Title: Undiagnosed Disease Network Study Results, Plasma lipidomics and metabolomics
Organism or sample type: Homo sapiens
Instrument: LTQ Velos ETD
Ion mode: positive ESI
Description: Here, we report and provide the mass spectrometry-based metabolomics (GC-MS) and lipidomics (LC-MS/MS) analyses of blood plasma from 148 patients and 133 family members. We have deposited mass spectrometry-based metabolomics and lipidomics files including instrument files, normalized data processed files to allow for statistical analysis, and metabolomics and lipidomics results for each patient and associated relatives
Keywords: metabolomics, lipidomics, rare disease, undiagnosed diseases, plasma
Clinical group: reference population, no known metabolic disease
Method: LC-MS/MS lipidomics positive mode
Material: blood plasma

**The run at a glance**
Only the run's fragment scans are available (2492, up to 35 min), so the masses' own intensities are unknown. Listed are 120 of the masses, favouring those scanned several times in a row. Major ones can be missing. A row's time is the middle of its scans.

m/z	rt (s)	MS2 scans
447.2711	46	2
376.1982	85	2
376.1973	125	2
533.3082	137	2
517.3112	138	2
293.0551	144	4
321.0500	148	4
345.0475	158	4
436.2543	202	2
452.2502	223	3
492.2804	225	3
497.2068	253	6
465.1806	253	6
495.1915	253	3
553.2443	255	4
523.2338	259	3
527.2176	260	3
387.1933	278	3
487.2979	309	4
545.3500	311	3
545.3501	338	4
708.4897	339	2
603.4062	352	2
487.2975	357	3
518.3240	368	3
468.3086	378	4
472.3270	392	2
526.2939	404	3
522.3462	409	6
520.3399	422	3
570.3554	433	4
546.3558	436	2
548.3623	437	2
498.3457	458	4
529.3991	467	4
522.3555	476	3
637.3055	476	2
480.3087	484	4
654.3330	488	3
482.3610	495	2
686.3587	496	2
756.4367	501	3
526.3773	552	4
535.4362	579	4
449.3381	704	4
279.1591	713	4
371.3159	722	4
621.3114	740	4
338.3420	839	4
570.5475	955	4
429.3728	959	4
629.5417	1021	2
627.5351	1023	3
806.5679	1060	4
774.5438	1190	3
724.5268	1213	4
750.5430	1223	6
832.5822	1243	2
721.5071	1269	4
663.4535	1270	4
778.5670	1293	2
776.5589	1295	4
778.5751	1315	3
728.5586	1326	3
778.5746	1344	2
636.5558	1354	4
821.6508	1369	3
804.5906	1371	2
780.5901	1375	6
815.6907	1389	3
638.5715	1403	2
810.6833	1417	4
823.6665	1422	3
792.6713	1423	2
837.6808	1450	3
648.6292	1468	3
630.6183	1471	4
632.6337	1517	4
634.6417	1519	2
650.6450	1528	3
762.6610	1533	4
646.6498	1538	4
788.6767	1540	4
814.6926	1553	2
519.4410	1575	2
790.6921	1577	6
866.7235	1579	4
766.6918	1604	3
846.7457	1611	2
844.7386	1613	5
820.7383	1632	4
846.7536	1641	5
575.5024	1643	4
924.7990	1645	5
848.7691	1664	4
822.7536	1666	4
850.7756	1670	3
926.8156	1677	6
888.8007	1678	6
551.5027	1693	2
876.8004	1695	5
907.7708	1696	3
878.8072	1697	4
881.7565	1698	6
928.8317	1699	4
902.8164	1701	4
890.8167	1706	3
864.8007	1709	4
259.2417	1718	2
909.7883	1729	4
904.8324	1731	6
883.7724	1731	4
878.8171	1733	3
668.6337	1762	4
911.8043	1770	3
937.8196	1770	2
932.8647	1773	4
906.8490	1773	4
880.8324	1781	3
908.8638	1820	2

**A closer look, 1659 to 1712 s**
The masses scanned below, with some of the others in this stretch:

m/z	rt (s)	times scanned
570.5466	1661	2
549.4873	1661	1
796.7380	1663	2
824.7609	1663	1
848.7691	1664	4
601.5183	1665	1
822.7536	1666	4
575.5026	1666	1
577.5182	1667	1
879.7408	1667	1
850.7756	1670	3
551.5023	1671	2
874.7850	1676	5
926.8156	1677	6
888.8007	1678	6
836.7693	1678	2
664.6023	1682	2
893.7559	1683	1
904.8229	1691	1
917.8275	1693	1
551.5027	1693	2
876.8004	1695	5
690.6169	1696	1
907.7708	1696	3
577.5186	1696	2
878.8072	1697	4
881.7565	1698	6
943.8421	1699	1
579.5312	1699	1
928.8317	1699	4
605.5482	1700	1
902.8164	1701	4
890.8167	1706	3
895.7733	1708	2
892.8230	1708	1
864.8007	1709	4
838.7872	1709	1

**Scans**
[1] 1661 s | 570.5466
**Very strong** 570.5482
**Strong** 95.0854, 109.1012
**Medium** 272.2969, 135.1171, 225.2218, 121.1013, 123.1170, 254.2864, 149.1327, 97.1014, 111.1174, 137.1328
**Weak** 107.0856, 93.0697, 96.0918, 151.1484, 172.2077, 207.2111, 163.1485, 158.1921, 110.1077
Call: By mass alone: 163.1485 C12H19+, 151.1484 C11H19+, 149.1327 C11H17+, 137.1328 C10H17+, 135.1171 C10H15+, 123.1170 C9H15+, 121.1013 C9H13+, 111.1174 C8H15+, 109.1012 C8H13+, 107.0856 C8H11+, 97.1014 C7H13+, 95.0854 C7H11+, 93.0697 C7H9+. No formula scored well. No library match.

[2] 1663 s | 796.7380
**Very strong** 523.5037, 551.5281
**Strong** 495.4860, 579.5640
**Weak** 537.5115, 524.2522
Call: Ion formula probably C49H98NO6+.

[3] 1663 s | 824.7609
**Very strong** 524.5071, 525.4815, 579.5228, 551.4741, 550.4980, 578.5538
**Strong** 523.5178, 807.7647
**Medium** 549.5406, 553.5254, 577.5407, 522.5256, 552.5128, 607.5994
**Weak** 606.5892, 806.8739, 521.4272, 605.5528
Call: Ion formula probably C51H100NO6+. What was isolated is the M+2 isotope of that ion.

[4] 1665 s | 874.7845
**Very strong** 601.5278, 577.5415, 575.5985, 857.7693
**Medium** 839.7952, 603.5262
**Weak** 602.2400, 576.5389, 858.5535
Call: Ion formula probably C55H104NO6+. This scan alone may not settle the call.

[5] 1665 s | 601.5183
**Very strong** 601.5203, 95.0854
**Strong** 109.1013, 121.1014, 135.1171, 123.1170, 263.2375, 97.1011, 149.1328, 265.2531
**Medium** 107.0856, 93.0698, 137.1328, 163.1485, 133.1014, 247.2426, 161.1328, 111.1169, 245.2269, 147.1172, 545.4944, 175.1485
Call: Ion formula probably C39H69O4+.
Peak formulas, by exact mass: m/z 601.5203 C39H69O4+ (precursor) | m/z 545.4944 C36H65O3+ (C3H4O lost) | m/z 265.2531 C18H33O+ | m/z 263.2375 C18H31O+ | m/z 247.2426 C18H31+ | m/z 245.2269 C18H29+ | m/z 175.1485 C13H19+ | m/z 163.1485 C12H19+ | m/z 161.1328 C12H17+ | m/z 149.1328 C11H17+ | m/z 147.1172 C11H15+ | m/z 137.1328 C10H17+ | m/z 135.1171 C10H15+ | m/z 133.1014 C10H13+ | m/z 123.1170 C9H15+ | m/z 121.1014 C9H13+ | m/z 111.1169 C8H15+ | m/z 109.1013 C8H13+ | m/z 107.0856 C8H11+ | m/z 97.1011 C7H13+ | m/z 95.0854 C7H11+ | m/z 93.0698 C7H9+

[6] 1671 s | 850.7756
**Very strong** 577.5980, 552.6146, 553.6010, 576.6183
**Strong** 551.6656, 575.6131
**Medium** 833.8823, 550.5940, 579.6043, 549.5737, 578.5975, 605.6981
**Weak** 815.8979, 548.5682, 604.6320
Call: Ion formula probably C53H102NO6+. What was isolated is the M+2 isotope of that ion.

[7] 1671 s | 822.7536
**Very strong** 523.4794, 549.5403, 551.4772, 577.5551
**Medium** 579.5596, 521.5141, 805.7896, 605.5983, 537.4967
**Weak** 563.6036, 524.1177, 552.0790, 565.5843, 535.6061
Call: Ion formula C51H100NO6+; adduct and structure open. This scan alone may not settle the call.

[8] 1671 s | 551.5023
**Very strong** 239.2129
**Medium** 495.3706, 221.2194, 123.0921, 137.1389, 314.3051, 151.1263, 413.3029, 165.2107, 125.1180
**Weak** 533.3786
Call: Ion formula C35H67O4+; adduct and structure open. This scan alone may not settle the call.

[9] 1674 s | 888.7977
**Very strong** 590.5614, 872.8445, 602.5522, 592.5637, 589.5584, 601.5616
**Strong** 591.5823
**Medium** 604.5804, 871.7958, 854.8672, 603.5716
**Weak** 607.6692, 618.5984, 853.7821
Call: Ion formula probably C56H106NO6+. This scan alone may not settle the call.
Peak formulas, by exact mass: m/z 871.7958 C56H105NO5+• | m/z 603.5716 C40H75O3+ | m/z 602.5522 C39H72NO3+ | m/z 589.5584 C39H73O3+

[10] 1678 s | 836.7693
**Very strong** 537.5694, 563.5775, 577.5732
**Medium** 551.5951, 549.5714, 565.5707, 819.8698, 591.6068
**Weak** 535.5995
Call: Ion formula probably C52H102NO6+. This scan alone may not settle the call.

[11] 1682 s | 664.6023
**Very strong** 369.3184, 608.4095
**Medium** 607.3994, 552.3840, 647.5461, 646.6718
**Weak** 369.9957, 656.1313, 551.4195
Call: Ion formula probably C45H78NO2+. This scan alone may not settle the call.

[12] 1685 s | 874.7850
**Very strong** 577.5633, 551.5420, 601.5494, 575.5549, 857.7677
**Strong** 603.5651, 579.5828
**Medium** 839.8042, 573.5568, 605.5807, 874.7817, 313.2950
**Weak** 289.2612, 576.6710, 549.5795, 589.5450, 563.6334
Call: Ion formula probably C55H104NO6+.

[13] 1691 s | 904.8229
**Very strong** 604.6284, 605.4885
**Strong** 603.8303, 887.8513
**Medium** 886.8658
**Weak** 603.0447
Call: Ion formula probably C57H108NO6+. What was isolated is the M+2 isotope of that ion.

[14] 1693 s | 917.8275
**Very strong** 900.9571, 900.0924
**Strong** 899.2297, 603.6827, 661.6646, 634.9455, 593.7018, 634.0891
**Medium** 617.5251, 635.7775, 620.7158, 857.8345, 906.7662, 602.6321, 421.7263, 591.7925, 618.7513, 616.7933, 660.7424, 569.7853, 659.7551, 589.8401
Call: Ion formula C57H109N2O6+; adduct and structure open. This ion alone may not settle the call.

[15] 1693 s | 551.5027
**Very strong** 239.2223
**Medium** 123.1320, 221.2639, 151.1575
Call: Ion formula C35H67O4+; adduct and structure open. This scan alone may not settle the call.

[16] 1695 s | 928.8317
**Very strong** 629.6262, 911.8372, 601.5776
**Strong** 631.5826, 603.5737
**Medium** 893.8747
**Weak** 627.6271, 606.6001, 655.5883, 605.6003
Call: C59H110NO6+; most likely C59H106O6 as [M+NH4]+. No structure assigned.
Peak formulas, by exact mass: m/z 629.6262 C43H81O2+ | m/z 603.5737 C40H75O3+ | m/z 601.5776 C37H77O5+

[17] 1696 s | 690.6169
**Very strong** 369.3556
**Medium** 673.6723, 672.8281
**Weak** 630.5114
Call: Ion formula probably C47H80NO2+. This scan alone may not settle the call. Much of the strong signal is not assigned to this ion.

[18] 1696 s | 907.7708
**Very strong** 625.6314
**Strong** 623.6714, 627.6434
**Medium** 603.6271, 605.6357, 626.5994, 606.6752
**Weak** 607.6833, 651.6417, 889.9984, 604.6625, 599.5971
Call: C57H104NaO6+; most likely C57H104O6 as [M+Na]+. No structure assigned. Likely class: Glycerolipids. This scan alone may not settle the call.
Peak formulas, by exact mass: m/z 625.6314 C44H81O+ | m/z 623.6714 C42H87O2+

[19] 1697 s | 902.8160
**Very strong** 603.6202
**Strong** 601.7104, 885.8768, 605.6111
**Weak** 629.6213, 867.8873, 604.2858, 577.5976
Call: Ion formula C57H108NO6+; adduct and structure open.

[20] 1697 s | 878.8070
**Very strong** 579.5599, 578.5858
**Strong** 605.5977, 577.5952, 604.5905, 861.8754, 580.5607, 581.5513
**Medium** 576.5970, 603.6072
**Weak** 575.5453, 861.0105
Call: Ion formula probably C55H106NO6+. What was isolated is the M+2 isotope of that ion.

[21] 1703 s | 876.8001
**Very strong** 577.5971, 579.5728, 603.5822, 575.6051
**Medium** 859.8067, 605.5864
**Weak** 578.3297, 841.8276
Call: Ion formula probably C55H106NO6+. This scan alone may not settle the call.

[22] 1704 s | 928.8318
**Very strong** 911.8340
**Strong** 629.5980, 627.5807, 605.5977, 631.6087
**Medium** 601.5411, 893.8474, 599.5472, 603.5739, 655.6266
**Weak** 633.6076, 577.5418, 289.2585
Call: Ion formula probably C59H110NO6+.
Peak formulas, by exact mass: m/z 911.8340 C59H109NO5+• | m/z 603.5739 C40H75O3+ | m/z 601.5411 C36H73O6+

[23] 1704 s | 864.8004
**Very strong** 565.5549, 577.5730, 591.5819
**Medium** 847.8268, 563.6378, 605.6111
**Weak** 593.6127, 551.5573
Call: Ion formula probably C54H106NO6+.

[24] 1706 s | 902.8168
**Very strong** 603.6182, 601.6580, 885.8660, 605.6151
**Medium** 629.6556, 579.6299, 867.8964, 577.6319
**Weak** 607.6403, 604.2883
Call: Ion formula probably C57H108NO6+. This scan alone may not settle the call.

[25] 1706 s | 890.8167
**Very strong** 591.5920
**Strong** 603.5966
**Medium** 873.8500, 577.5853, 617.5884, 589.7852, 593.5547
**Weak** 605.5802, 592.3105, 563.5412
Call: Ion formula C56H108NO6+; adduct and structure open. This scan alone may not settle the call.

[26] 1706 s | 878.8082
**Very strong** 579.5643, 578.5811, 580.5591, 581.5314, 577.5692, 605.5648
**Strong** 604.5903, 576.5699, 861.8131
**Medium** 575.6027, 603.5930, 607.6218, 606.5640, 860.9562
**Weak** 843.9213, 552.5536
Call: Ion formula probably C55H106NO6+. What was isolated is the M+2 isotope of that ion.

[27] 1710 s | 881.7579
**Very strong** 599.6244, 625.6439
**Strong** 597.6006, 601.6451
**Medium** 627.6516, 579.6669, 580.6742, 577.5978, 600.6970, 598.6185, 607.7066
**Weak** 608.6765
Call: Ion formula C55H102NaO6+; adduct and structure open. This scan alone may not settle the call.

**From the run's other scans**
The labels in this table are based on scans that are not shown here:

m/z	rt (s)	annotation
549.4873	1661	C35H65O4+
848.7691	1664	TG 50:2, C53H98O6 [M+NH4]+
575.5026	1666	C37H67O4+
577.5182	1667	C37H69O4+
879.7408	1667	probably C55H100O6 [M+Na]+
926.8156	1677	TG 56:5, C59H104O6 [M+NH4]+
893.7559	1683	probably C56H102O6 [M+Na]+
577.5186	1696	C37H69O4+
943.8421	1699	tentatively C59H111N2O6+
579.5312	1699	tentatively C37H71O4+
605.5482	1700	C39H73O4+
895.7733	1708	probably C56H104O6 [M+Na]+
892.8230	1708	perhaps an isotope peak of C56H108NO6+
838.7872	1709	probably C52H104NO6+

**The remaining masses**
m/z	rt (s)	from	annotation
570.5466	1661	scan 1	not assigned
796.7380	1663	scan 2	tentatively C49H98NO6+
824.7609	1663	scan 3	perhaps an isotope peak of C51H100NO6+
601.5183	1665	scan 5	tentatively C39H69O4+
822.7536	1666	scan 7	probably C51H100NO6+
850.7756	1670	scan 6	perhaps an isotope peak of C53H102NO6+
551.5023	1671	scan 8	probably C35H67O4+
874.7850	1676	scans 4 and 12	tentatively C55H104NO6+
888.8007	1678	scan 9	tentatively C56H106NO6+
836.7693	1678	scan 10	tentatively C52H102NO6+
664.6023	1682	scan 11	tentatively C45H78NO2+
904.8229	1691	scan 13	perhaps an isotope peak of C57H108NO6+
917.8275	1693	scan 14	probably C57H109N2O6+
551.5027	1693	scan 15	probably C35H67O4+
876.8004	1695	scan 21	tentatively C55H106NO6+
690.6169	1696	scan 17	tentatively C47H80NO2+ (the spectrum may be mixed)
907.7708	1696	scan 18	probably C57H104O6 [M+Na]+
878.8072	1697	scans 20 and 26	perhaps an isotope peak of C55H106NO6+
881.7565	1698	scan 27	probably C55H102NaO6+
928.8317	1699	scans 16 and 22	probably C59H106O6 [M+NH4]+
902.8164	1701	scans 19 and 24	probably C57H108NO6+
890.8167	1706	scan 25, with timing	probably [M+NH4]+ of the molecule that gives 895.7733 (C56H104O6)
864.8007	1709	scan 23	tentatively C54H106NO6+

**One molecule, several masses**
- At 1708 s, 2 masses probably come from one molecule, C56H104O6: 895.7733 [M+Na]+ and 890.8167 [M+NH4]+.